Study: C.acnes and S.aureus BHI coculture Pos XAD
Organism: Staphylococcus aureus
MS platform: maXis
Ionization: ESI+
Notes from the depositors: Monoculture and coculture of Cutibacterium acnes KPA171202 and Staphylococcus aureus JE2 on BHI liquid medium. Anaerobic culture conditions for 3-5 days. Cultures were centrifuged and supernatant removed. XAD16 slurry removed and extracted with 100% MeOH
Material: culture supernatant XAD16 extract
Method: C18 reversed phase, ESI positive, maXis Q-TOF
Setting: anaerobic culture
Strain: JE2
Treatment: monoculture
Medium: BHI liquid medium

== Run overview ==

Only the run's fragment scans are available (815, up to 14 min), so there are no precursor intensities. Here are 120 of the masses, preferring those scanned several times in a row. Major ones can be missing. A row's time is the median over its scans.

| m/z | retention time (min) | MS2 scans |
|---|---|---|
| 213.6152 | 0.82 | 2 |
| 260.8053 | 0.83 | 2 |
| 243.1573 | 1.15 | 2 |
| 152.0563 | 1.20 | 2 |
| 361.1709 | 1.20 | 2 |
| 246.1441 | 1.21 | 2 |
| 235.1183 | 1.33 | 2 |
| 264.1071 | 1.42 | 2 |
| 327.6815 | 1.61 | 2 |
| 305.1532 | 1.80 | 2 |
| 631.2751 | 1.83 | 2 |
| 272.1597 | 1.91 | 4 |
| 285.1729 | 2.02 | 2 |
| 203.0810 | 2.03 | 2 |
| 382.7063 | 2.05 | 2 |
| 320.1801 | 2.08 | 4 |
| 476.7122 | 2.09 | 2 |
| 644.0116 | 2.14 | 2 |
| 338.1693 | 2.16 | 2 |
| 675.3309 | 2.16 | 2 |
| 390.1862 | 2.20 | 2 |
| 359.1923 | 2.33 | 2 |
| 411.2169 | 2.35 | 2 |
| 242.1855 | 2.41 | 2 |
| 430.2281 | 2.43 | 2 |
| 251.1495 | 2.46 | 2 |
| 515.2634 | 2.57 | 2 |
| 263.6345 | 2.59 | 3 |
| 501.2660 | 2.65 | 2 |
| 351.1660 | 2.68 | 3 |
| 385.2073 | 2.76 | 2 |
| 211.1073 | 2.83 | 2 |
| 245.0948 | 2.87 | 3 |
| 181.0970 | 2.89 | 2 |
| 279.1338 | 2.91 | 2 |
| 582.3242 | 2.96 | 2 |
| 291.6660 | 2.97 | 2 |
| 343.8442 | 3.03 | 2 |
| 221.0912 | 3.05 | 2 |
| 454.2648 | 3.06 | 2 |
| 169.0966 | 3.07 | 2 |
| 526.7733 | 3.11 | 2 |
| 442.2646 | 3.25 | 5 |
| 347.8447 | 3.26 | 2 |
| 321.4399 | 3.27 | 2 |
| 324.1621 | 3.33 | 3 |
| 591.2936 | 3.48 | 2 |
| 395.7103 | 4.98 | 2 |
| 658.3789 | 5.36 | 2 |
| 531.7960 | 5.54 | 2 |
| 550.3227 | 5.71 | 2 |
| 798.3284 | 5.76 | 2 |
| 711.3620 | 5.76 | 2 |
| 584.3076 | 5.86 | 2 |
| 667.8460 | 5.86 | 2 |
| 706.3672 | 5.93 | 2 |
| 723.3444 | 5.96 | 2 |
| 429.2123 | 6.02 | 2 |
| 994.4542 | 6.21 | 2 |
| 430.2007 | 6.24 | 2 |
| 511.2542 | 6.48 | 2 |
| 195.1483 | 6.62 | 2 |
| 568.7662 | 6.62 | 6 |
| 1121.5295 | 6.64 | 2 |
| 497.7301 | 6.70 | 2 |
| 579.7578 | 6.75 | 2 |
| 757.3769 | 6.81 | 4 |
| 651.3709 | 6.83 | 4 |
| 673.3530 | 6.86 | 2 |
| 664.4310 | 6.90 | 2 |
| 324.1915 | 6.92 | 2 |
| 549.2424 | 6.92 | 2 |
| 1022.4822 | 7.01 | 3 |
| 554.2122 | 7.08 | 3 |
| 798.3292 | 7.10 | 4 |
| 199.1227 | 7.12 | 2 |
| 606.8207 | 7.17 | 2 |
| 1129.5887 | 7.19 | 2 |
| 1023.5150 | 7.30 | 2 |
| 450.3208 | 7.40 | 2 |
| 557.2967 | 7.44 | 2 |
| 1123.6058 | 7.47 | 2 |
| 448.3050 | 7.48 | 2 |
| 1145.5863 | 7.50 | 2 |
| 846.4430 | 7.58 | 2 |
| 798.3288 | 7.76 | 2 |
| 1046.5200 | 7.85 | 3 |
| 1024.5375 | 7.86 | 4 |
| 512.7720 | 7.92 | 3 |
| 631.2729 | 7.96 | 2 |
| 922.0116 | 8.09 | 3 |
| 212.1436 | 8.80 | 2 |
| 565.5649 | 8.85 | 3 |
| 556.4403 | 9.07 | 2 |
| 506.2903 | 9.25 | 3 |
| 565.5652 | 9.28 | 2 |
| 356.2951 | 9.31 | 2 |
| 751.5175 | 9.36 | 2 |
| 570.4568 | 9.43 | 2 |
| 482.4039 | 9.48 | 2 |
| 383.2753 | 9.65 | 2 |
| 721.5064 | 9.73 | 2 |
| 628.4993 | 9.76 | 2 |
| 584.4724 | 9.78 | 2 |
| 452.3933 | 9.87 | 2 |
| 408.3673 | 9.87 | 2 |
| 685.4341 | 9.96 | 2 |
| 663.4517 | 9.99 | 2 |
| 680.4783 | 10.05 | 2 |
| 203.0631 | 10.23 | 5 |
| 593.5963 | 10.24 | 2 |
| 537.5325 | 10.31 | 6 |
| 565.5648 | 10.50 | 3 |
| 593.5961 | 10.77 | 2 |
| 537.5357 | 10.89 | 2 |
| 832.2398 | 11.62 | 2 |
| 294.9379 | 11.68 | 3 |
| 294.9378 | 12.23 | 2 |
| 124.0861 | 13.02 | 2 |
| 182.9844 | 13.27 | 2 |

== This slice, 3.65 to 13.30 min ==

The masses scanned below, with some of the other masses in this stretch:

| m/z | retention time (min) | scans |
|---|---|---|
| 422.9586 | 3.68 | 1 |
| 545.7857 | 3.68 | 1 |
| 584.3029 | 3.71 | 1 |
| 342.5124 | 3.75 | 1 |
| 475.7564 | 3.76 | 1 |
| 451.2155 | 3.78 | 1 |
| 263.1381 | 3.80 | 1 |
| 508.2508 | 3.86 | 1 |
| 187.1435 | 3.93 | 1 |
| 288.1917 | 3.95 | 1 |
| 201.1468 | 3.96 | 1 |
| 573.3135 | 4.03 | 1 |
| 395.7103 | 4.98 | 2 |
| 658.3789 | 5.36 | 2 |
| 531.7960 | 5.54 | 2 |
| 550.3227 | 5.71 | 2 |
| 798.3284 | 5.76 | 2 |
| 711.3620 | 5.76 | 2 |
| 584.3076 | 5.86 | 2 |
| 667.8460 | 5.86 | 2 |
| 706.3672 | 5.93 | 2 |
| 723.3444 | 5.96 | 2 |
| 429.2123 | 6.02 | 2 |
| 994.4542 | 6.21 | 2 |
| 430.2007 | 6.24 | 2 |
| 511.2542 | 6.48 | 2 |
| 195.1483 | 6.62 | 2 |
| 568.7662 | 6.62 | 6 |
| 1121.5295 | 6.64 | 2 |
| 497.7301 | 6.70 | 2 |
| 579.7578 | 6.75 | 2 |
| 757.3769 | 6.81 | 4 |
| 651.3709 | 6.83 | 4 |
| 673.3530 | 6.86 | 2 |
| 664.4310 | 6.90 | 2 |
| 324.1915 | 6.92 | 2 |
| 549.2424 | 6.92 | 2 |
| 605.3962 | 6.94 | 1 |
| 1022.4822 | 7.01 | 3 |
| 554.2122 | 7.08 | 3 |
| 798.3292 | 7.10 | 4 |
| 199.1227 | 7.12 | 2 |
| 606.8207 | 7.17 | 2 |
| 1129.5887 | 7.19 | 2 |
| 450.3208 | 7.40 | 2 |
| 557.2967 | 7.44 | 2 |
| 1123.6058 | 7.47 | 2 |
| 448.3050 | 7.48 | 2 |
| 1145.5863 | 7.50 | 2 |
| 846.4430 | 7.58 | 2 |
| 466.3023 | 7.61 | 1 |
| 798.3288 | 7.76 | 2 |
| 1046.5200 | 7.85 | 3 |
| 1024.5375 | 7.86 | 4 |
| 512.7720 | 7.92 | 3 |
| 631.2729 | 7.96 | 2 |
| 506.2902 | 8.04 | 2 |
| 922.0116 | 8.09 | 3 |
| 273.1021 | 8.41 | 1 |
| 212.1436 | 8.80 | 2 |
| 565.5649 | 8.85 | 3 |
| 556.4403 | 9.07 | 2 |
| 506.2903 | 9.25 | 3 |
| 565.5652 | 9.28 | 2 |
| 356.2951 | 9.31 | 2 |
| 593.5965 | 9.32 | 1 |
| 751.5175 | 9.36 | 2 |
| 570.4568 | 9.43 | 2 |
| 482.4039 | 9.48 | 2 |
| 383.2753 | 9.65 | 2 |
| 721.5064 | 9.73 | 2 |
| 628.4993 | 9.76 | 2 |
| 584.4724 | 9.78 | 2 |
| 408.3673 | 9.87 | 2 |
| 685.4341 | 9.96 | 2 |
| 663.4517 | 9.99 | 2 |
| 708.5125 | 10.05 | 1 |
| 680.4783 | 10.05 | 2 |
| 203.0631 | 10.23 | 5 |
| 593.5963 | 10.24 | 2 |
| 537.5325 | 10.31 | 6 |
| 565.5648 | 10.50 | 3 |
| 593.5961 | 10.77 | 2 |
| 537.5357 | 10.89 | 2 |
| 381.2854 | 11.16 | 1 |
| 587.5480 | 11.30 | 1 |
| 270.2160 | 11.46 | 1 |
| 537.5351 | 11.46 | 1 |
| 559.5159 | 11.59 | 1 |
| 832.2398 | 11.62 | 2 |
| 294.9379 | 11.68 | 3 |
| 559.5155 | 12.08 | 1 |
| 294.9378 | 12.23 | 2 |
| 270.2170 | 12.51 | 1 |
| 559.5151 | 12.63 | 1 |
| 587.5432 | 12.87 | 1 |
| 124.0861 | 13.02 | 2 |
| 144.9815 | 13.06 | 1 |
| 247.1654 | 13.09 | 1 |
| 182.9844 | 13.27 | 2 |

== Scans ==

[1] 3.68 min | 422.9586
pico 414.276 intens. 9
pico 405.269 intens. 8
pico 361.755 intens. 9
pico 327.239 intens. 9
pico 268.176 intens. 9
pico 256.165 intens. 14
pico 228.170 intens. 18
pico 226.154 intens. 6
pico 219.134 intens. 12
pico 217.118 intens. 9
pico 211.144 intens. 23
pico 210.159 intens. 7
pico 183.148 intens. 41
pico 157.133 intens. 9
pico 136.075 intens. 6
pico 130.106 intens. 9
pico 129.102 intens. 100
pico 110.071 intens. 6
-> Low-mass fragments fit 157.133 C8H17N2O+, 136.075 C8H10NO+.

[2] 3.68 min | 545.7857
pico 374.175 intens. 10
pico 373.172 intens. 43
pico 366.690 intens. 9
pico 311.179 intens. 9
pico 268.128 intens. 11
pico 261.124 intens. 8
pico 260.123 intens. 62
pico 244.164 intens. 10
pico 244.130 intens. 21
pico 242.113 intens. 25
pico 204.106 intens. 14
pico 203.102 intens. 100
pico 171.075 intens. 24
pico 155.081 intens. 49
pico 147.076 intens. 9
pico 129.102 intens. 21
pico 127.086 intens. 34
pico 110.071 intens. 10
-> Low-mass fragments fit 171.075 C7H11N2O3+, 129.102 C6H13N2O+.

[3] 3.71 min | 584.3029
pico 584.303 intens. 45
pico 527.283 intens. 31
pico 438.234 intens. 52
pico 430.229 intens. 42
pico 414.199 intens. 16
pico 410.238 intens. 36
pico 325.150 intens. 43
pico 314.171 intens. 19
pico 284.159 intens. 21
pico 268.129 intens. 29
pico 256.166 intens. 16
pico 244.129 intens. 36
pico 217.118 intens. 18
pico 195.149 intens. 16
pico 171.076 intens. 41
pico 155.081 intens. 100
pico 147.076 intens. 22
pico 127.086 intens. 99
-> Likely formula C25H41N7O9 ([M+H]+, ion C25H42N7O9+).
Fragment ions:
  127.086 = C6H11N2O+
  147.076 = C5H11N2O3+
  155.081 = C7H11N2O2+
  171.076 = C7H11N2O3+
  195.149 = C11H19N2O+
  256.166 = C12H22N3O3+
  325.150 = C14H21N4O5+
  430.229 = C18H32N5O7+
  438.234 = C20H32N5O6+
  527.283 = C23H39N6O8+ (loss of C2H3NO)
  584.303 = C25H42N7O9+ (precursor)

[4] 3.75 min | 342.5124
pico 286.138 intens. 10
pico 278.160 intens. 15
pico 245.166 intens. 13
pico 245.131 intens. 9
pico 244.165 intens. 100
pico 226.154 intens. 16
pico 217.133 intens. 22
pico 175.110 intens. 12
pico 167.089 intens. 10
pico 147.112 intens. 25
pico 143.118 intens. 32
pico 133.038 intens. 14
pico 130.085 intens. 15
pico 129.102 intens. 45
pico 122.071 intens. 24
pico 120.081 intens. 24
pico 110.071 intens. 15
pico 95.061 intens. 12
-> Low-mass fragments fit 120.081 C8H10N+, 95.061 C5H7N2+. Commonly read as 120.081 (phenylalanine immonium), though other structures fit.

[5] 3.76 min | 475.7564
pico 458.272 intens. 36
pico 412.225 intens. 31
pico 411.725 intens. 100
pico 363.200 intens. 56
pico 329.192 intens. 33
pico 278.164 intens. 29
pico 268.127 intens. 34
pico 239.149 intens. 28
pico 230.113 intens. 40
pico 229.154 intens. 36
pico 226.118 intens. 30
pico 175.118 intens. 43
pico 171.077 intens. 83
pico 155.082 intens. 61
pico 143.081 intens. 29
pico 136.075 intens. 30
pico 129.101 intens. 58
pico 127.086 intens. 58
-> Low-mass fragments fit 143.081 C6H11N2O2+, 136.075 C8H10NO+. Commonly read as 136.075 (tyrosine immonium), though other structures fit.

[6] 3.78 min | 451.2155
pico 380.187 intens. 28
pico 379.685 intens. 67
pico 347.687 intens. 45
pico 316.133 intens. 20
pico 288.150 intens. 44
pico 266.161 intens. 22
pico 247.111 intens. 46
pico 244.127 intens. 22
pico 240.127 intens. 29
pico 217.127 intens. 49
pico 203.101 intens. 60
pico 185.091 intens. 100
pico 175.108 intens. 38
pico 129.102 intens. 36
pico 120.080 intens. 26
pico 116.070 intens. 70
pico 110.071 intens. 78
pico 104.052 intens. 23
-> Low-mass fragments fit 129.102 C6H13N2O+, 120.080 C8H10N+, 116.070 C5H10NO2+. Commonly read as 120.080 (phenylalanine immonium), though other structures fit.

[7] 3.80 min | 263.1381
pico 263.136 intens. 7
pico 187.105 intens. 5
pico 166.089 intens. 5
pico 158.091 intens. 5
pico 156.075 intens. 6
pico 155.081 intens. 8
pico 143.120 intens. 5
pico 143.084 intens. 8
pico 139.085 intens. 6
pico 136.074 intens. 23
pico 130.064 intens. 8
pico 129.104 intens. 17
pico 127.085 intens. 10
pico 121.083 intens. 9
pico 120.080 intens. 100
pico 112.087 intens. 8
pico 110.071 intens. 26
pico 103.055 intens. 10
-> Tentative composition C14H19N2O3+. Class: Carboxylic acids and derivatives.
Fragment ions:
  103.055 = C8H7+
  120.080 = C8H10N+
  127.085 = C6H11N2O+
  130.064 = C9H8N+
  139.085 = C7H11N2O+
  155.081 = C7H11N2O2+
  263.136 = C14H19N2O3+ (precursor)

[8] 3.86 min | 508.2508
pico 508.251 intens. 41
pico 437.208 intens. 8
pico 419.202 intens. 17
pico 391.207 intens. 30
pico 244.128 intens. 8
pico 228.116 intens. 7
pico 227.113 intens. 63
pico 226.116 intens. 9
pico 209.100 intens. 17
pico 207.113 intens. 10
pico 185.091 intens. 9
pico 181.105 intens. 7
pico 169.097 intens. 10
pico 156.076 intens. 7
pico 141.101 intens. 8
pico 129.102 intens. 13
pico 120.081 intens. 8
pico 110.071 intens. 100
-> Tentative composition C22H34N7O7+. A better scan would help confirm this.
Fragment ions:
  110.071 = C5H8N3+
  120.081 = C8H10N+
  129.102 = C6H13N2O+
  141.101 = C7H13N2O+
  156.076 = C6H10N3O2+
  169.097 = C8H13N2O2+
  185.091 = C8H13N2O3+
  207.113 = C11H15N2O2+
  209.100 = C8H17O6+
  227.113 = C9H15N4O3+
  391.207 = C18H27N6O4+
  419.202 = C19H27N6O5+ (loss of C3H7NO2)
  508.251 = C22H34N7O7+ (precursor)

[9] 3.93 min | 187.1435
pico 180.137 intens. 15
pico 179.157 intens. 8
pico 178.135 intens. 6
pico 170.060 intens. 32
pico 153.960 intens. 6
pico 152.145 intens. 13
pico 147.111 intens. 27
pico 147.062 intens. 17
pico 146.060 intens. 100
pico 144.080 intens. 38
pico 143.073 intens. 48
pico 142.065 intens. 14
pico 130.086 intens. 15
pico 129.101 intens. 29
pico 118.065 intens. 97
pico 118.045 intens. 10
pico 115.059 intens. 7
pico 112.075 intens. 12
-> The ion is C9H19N2O2+. A better scan would help confirm this. Some main peaks are unassigned, so the spectrum may be mixed.

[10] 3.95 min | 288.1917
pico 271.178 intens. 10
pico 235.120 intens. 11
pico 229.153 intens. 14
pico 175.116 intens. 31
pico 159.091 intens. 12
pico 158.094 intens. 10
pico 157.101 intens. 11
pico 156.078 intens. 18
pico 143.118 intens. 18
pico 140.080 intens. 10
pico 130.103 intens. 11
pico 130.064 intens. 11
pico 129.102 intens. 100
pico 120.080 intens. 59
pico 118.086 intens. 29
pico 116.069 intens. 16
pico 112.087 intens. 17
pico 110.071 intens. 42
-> Likely formula C13H25N3O4 ([M+H]+, ion C13H26N3O4+). A better scan would help confirm this.
Fragment ions:
  110.071 = C5H8N3+
  112.087 = C5H10N3+
  116.069 = C5H10NO2+
  118.086 = C5H12NO2+
  120.080 = C8H10N+
  129.102 = C6H13N2O+
  130.064 = C9H8N+
  143.118 = C7H15N2O+
  157.101 = C12H13+
  159.091 = C10H11N2+
  229.153 = C11H21N2O3+ (loss of C2H5NO)

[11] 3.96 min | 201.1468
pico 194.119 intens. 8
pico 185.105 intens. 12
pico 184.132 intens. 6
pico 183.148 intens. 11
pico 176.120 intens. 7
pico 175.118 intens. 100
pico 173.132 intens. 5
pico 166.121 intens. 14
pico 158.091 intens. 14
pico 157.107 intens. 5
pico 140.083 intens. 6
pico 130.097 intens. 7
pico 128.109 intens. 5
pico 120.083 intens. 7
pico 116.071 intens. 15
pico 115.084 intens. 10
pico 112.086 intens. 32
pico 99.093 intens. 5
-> Low-mass fragments fit 158.091 C6H12N3O2+.

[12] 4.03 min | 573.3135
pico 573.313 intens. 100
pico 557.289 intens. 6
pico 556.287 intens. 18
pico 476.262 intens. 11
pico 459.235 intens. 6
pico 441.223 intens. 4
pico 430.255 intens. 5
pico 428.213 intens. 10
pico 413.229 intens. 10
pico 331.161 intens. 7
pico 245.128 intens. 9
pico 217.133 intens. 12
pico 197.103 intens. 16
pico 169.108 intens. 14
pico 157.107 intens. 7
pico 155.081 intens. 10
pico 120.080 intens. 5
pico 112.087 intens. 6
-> Tentatively NC(N)=NCCCC(N)C(=O)NCC(=O)N1CCCC1C(=O)NC(Cc1ccccc1)C(=O)N1CCCC1C(=O)O or a related isomer (C27H40N8O6, [M+H]+).
Candidates for C27H40N8O6 [M+H]+, with the chance of each:
  0.11 NC(N)=NCCCC(N)C(=O)NCC(=O)N1CCCC1C(=O)NC(Cc1ccccc1)C(=O)N1CCCC1C(=O)O
  0.89 other
Fragment ions:
  112.087 = C5H10N3+
  120.080 = C8H10N+
  155.081 = C7H11N2O2+
  157.107 = C6H13N4O+
  169.108 = C7H13N4O+
  197.103 = C8H13N4O2+
  217.133 = C13H17N2O+
  245.128 = C14H17N2O2+
  459.235 = C22H31N6O5+
  556.287 = C27H38N7O6+ (loss of NH3)
  573.313 = C27H41N8O6+ (precursor)

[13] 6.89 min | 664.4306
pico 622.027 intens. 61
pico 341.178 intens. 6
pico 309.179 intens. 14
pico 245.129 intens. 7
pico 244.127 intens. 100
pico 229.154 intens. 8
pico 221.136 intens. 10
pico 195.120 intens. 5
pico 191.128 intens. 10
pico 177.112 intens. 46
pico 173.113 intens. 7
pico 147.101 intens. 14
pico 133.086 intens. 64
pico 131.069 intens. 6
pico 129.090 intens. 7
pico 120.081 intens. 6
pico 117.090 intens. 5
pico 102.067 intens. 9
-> Low-mass fragments fit 133.086 C6H13O3+, 120.081 C8H10N+. Commonly read as 133.086 (polyethylene glycol unit), though other structures fit.

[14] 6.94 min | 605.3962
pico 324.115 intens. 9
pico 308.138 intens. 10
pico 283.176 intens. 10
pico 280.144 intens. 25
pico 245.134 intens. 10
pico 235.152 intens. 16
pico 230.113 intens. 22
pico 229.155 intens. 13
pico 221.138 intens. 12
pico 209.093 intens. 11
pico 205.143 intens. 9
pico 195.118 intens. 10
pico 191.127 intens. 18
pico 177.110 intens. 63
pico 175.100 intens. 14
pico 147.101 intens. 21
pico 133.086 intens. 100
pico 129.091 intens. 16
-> Low-mass fragments fit 133.086 C6H13O3+, 129.091 C7H13O2+. Commonly read as 133.086 (polyethylene glycol unit), though other structures fit.

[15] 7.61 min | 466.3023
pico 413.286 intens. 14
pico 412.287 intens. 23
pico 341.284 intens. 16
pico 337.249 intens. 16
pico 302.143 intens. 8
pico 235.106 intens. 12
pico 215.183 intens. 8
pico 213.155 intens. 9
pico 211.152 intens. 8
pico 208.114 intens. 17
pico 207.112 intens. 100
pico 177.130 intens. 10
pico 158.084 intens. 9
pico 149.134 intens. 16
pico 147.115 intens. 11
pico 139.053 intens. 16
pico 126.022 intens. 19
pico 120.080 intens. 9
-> Low-mass fragments fit 120.080 C8H10N+.

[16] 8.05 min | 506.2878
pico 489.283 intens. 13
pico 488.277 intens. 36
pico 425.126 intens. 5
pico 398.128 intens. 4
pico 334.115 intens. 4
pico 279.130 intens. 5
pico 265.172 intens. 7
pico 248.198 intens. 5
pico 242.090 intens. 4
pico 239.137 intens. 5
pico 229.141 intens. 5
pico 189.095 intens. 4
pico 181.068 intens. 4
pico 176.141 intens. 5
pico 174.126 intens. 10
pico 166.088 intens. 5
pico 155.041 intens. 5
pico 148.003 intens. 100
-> Tentatively Taurolithocholic acid, CC(CCC(=O)NCCS(=O)(=O)O)C1CCC2C3CCC4CC(O)CCC4(C)C3CCC12C or a related isomer (C26H45NO5S, [M+Na]+).
Candidates for C26H45NO5S [M+Na]+, with the chance of each:
  0.11 Taurolithocholic acid, CC(CCC(=O)NCCS(=O)(=O)O)C1CCC2C3CCC4CC(O)CCC4(C)C3CCC12C
  0.06 CC(CCC(=O)NCCS(=O)(=O)O)C1CCC2C3C(O)CC4CCCCC4(C)C3CCC12C
  0.03 CC(CCC(=O)NCCS(=O)(=O)O)C1CCC2C3CCC4CCCCC4(C)C3CC(O)C12C (in silico)
  0.80 other
Fragment ions:
  166.088 = C6H16NO2S+
  174.126 = C12H16N+
  176.141 = C10H19NNa+
  181.068 = C10H13OS+
  189.095 = C9H17O2S+
  229.141 = C10H22NaO4+
  488.277 = C26H43NNaO4S+ (loss of H2O)

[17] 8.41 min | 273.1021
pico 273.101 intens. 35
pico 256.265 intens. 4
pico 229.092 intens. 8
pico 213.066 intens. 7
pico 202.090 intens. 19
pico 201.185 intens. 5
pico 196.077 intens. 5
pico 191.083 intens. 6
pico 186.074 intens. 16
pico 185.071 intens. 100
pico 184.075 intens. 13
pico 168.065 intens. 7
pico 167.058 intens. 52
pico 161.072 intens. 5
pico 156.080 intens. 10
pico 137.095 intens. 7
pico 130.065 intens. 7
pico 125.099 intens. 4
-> Tentatively phenyl(9H-pyrido[3,4-b]indol-1-yl)methanone, O=C(c1ccccc1)c1nccc2c1[nH]c1ccccc12 (C18H12N2O, [M+H]+). A better scan would help confirm this.
Candidates for C18H12N2O [M+H]+, with the chance of each:
  0.64 phenyl(9H-pyrido[3,4-b]indol-1-yl)methanone, O=C(c1ccccc1)c1nccc2c1[nH]c1ccccc12
  0.36 other
Fragment ions:
  130.065 = C9H8N+
  184.075 = C12H10NO+ (loss of C6H3N)
  185.071 = C11H9N2O+ (loss of C7H4)
  273.101 = C18H13N2O+ (precursor)

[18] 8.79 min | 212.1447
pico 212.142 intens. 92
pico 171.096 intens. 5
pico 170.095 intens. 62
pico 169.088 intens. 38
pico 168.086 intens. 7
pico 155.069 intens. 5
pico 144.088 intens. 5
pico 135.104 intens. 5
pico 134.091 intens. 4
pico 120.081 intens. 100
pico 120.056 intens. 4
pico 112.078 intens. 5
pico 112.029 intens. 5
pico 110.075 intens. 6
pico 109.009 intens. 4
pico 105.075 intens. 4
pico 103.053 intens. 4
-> Tentatively N-phenyl-4-propan-2-ylaniline, CC(C)c1ccc(Nc2ccccc2)cc1 (C15H17N, [M+H]+).
Candidates for C15H17N [M+H]+, with the chance of each:
  0.66 N-phenyl-4-propan-2-ylaniline, CC(C)c1ccc(Nc2ccccc2)cc1
  0.34 other
Fragment ions:
  103.053 = C8H7+
  120.081 = C8H10N+ (loss of C7H8)
  169.088 = C12H11N+•
  170.095 = C12H12N+ (loss of C3H6)
  212.142 = C15H18N+ (precursor)

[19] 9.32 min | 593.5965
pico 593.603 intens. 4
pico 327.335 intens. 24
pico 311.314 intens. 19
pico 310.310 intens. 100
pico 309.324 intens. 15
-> Tentatively CCCCCCCCCCCCCCCCCC(=O)NCCNC(=O)CCCCCCCCCCCCCCCCC or a related isomer (C38H76N2O2, [M+H]+).
Candidates for C38H76N2O2 [M+H]+, with the chance of each:
  0.43 CCCCCCCCCCCCCCCCCC(=O)NCCNC(=O)CCCCCCCCCCCCCCCCC
  0.57 other
Fragment ions:
  309.324 = C20H41N2+
  310.310 = C20H40NO+
  327.335 = C20H43N2O+

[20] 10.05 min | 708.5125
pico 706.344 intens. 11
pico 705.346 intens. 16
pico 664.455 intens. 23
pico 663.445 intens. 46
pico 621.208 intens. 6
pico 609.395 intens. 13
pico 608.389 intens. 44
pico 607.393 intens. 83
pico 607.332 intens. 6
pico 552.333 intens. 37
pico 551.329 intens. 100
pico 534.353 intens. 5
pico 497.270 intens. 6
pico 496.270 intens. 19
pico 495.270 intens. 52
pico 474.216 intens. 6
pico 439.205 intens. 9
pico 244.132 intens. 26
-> Tentative formulas, best first: C37H75NO9P+, score 0.18.

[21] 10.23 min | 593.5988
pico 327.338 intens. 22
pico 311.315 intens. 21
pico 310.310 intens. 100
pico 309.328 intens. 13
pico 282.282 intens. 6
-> Tentative composition C38H77N2O2+. The call may need more than this one scan.
Candidates for C38H76N2O2 [M+H]+, with the chance of each:
  0.36 CCCCCCCCCCCCCCCCCC(=O)NCCNC(=O)CCCCCCCCCCCCCCCCC
  0.64 other
Fragment ions:
  310.310 = C20H40NO+
  327.338 = C20H43N2O+

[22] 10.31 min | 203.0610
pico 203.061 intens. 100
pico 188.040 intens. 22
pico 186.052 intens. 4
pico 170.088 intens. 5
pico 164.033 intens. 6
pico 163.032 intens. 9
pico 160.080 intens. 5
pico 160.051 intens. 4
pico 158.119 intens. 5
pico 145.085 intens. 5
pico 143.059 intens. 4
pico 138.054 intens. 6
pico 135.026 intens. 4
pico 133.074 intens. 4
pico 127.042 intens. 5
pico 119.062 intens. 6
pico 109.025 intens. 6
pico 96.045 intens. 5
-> Low-mass fragments fit 143.059 C9H7N2+, 96.045 C5H6NO+.

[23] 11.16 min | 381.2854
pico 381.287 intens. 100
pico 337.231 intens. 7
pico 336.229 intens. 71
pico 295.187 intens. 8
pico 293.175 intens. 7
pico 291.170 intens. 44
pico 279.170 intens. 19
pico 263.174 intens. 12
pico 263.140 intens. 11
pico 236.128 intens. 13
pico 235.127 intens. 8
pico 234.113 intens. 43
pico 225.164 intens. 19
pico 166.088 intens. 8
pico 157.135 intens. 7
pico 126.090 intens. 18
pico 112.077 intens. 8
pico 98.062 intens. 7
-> Likely formula C20H36N4O3 ([M+H]+, ion C20H37N4O3+).
Candidates for C20H36N4O3 [M+H]+, with the chance of each:
  0.11 CCCCN1C(=O)C(CC(=O)NCCCN(C)C)CC(C(=O)N(C)C)=C1C
  0.89 other
Fragment ions:
  225.164 = C17H21+
  236.128 = C13H18NO3+
  263.174 = C15H23N2O2+
  279.170 = C15H23N2O3+
  295.187 = C15H25N3O3+•
  336.229 = C18H30N3O3+ (loss of C2H7N)
  381.287 = C20H37N4O3+ (precursor)

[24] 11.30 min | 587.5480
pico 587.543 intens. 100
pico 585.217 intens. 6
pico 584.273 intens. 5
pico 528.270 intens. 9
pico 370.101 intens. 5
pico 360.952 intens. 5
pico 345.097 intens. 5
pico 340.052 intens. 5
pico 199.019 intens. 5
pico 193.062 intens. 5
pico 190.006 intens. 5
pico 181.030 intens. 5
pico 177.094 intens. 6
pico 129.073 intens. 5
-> Tentative composition C36H72N2NaO2+. Another ion of the same compound would help confirm this.

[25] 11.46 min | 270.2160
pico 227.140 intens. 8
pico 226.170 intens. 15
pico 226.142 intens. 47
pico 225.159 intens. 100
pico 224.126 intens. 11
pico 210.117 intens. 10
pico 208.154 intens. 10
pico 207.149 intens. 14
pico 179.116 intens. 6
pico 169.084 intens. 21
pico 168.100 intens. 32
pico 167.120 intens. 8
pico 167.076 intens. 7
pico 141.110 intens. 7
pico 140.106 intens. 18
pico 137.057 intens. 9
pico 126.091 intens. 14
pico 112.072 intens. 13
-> Tentative composition C14H28N3O2+. A better scan would help confirm this.

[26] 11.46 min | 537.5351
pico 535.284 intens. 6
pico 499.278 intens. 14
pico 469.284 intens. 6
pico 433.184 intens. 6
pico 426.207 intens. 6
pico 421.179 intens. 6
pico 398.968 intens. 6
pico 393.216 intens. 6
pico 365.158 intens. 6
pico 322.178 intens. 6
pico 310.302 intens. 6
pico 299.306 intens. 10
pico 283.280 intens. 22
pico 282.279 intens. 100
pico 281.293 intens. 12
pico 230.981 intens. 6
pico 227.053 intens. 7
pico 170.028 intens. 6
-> Tentatively N-[2-(hexadecanoylamino)ethyl]hexadecanamide, CCCCCCCCCCCCCCCC(=O)NCCNC(=O)CCCCCCCCCCCCCCC or a related isomer (C34H68N2O2, [M+H]+).
Fragment ions:
  281.293 = C18H37N2+
  282.279 = C18H36NO+
  299.306 = C18H39N2O+

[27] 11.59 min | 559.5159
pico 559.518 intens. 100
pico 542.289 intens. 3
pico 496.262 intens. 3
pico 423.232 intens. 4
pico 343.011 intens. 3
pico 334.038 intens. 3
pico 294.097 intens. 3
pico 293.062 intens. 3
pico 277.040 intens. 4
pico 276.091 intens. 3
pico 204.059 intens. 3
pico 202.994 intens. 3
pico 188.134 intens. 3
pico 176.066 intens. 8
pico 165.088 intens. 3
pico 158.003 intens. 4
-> The ion is C34H68N2NaO2+. Another ion of the same compound would help confirm this.

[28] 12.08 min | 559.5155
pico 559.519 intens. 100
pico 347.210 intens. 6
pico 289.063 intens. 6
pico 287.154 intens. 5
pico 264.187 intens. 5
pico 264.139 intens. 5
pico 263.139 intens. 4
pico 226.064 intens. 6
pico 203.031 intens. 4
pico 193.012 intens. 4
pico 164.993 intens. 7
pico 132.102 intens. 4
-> The ion is C34H68N2NaO2+. Another ion of the same compound would help confirm this.

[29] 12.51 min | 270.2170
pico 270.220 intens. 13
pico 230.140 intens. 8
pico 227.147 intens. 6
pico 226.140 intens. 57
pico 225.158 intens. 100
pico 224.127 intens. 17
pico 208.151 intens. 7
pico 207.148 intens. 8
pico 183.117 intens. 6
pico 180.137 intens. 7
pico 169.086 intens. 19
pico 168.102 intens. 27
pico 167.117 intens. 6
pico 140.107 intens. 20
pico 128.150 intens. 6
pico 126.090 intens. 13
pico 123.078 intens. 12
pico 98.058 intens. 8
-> Tentative composition C14H28N3O2+.
Fragment ions:
  123.078 = C6H9N3+•
  126.090 = C7H12NO+
  140.107 = C8H14NO+
  167.117 = C9H15N2O+
  168.102 = C9H14NO2+
  180.137 = C11H18NO+ (loss of C3H10N2O)
  207.148 = C12H19N2O+
  225.158 = C12H21N2O2+ (loss of C2H7N)
  270.220 = C14H28N3O2+ (precursor)

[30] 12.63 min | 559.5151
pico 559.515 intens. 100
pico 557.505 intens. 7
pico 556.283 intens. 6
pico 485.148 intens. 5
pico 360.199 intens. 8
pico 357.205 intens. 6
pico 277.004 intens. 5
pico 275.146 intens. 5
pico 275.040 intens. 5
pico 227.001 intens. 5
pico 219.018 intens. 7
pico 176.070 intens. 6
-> The ion is C34H68N2NaO2+. Another ion of the same compound would help confirm this.

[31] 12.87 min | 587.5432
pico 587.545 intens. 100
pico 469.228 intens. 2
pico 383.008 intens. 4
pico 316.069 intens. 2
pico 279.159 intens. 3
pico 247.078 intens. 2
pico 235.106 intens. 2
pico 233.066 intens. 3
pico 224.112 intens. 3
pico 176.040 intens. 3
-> Tentative composition C36H72N2NaO2+. Another ion of the same compound would help confirm this.

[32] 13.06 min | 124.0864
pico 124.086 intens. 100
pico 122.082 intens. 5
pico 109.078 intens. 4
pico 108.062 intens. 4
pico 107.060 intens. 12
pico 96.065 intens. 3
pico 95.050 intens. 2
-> The ion is C6H10N3+. A better scan would help confirm this.

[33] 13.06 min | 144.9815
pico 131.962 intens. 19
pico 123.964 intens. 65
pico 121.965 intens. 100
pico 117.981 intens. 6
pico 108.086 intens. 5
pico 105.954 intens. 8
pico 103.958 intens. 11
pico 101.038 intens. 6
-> Reads as inorganic or metal-containing ion.

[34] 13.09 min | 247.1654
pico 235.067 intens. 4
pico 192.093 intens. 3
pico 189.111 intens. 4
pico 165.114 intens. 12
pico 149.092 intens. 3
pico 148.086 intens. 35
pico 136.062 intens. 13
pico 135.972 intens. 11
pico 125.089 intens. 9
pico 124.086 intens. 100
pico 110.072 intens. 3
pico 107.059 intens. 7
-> Tentative composition C12H19N6+. A better scan would help confirm this.
Fragment ions:
  124.086 = C6H10N3+
  148.086 = C8H10N3+ (loss of C4H9N3)

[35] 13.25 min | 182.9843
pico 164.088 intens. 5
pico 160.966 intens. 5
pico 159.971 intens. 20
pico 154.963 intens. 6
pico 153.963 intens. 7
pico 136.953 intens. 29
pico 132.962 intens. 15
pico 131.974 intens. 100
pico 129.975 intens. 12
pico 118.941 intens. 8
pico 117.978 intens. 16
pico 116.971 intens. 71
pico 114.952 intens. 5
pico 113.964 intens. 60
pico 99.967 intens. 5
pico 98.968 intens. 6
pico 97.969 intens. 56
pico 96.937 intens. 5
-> Reads as inorganic or metal-containing ion.

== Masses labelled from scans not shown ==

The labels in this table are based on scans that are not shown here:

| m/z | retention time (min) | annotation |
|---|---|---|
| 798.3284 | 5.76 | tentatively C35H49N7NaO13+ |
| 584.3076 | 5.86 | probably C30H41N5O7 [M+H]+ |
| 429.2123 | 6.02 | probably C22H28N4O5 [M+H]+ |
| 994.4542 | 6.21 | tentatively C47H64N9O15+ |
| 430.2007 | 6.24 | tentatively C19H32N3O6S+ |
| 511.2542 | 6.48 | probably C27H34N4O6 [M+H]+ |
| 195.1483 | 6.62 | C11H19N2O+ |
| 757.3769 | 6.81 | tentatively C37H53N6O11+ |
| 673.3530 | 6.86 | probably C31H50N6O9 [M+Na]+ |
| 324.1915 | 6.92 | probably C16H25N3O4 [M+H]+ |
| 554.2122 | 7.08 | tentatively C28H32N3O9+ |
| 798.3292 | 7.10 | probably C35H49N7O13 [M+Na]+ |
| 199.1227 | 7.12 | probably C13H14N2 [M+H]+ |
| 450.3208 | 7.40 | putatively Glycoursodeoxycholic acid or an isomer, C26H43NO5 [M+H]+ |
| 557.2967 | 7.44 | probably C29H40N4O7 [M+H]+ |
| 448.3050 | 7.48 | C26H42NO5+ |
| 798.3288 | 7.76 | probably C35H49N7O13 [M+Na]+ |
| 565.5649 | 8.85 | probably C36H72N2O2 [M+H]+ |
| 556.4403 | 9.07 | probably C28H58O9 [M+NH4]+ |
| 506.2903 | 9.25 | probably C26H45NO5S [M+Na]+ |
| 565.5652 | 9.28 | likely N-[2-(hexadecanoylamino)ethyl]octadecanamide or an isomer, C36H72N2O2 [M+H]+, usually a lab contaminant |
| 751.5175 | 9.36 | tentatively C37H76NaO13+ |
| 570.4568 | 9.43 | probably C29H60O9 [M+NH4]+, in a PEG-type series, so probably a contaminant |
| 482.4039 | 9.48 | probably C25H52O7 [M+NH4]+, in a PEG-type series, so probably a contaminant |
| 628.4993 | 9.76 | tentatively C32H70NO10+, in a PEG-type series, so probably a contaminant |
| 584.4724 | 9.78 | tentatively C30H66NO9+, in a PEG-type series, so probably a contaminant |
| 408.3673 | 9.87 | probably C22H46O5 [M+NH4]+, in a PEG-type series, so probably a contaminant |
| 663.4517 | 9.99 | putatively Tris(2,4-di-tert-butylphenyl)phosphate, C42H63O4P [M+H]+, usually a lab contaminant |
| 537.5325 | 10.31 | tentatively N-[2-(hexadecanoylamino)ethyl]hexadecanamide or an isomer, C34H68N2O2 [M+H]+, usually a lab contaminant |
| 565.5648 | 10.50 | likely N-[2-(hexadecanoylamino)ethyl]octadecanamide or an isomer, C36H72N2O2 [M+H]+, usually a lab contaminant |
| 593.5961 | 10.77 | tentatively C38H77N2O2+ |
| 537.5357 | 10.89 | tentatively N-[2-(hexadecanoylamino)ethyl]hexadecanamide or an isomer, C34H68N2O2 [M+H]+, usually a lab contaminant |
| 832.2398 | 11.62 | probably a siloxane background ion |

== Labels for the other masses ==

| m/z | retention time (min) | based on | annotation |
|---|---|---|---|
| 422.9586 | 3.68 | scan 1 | no label |
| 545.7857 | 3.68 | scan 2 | no label |
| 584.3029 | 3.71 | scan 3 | probably C25H41N7O9 [M+H]+ |
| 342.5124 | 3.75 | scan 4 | no label |
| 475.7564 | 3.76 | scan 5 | no label |
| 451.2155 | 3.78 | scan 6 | no label |
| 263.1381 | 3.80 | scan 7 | tentatively C14H19N2O3+ |
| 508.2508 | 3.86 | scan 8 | tentatively C22H34N7O7+ |
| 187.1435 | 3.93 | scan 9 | probably C9H19N2O2+ (the spectrum may be mixed) |
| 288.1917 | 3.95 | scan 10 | probably C13H25N3O4 [M+H]+ |
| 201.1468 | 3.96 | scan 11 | no label |
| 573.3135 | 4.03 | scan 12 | tentatively NC(N)=NCCCC(N)C(=O)NCC(=O)N1CCCC1C(=O)NC(Cc1ccccc1)C(=O)N1CCCC1C(=O)O or an isomer, C27H40N8O6 [M+H]+ |
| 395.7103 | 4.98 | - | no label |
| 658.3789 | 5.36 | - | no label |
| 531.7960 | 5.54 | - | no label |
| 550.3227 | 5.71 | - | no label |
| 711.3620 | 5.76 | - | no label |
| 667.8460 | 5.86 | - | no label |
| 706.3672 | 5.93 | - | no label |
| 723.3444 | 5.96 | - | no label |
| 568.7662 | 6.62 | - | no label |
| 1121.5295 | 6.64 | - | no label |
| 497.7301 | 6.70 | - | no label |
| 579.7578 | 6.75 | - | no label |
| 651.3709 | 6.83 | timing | probably [M+H]+ of the molecule that gives 673.3530 (C31H50N6O9) |
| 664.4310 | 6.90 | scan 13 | no label |
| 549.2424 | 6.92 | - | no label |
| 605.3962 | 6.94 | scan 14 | no label |
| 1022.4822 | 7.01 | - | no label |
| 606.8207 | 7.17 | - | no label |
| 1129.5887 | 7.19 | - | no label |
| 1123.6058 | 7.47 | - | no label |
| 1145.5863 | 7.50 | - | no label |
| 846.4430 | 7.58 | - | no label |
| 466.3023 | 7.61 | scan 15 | no label |
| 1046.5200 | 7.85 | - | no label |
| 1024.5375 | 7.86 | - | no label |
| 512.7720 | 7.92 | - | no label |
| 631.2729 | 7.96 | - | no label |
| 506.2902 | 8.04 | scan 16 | tentatively Taurolithocholic acid or an isomer, C26H45NO5S [M+Na]+ |
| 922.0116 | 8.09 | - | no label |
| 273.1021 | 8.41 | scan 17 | tentatively phenyl(9H-pyrido[3,4-b]indol-1-yl)methanone, C18H12N2O [M+H]+ |
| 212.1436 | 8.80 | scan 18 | tentatively N-phenyl-4-propan-2-ylaniline, C15H17N [M+H]+, usually a lab contaminant |
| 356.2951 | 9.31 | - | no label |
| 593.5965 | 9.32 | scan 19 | tentatively CCCCCCCCCCCCCCCCCC(=O)NCCNC(=O)CCCCCCCCCCCCCCCCC or an isomer, C38H76N2O2 [M+H]+, usually a lab contaminant |
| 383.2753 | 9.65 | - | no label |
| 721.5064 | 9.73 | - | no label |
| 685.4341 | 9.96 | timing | probably [M+Na]+ of the molecule that gives 663.4517 (putatively Tris(2,4-di-tert-butylphenyl)phosphate), usually a lab contaminant |
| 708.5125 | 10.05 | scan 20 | no label |
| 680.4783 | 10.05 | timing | probably [M+NH4]+ of the molecule that gives 663.4517 (putatively Tris(2,4-di-tert-butylphenyl)phosphate), usually a lab contaminant |
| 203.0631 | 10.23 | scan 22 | no label |
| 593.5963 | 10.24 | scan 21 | tentatively C38H77N2O2+ |
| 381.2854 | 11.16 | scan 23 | probably C20H36N4O3 [M+H]+ |
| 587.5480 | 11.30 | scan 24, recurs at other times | tentatively C36H72N2NaO2+ (perhaps background, or a peak's tail) |
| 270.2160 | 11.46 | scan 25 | tentatively C14H28N3O2+ |
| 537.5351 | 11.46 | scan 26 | tentatively N-[2-(hexadecanoylamino)ethyl]hexadecanamide or an isomer, C34H68N2O2 [M+H]+, usually a lab contaminant |
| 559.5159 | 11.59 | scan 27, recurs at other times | probably C34H68N2NaO2+ (perhaps background, or a peak's tail) |
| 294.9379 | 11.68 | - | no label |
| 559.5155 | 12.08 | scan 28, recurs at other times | probably C34H68N2NaO2+ (perhaps background, or a peak's tail) |
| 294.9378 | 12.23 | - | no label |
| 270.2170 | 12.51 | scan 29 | tentatively C14H28N3O2+ |
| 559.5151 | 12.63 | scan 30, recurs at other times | probably C34H68N2NaO2+ (perhaps background, or a peak's tail) |
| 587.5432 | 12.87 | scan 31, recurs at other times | tentatively C36H72N2NaO2+ (perhaps background, or a peak's tail) |
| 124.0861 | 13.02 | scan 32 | probably C6H10N3+ |
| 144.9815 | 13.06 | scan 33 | probably an inorganic or metal-containing ion |
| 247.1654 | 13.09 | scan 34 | tentatively C12H19N6+ |
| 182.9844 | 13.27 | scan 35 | probably an inorganic or metal-containing ion |

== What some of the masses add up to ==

- At 6.86 min, 2 masses probably come from one molecule, C31H50N6O9: 673.3530 [M+Na]+ and 651.3709 [M+H]+.
- At 9.99 min, 3 masses probably come from one molecule, putatively Tris(2,4-di-tert-butylphenyl)phosphate (C42H63O4P), usually a lab contaminant: 663.4517 [M+H]+, 685.4341 [M+Na]+ and 680.4783 [M+NH4]+.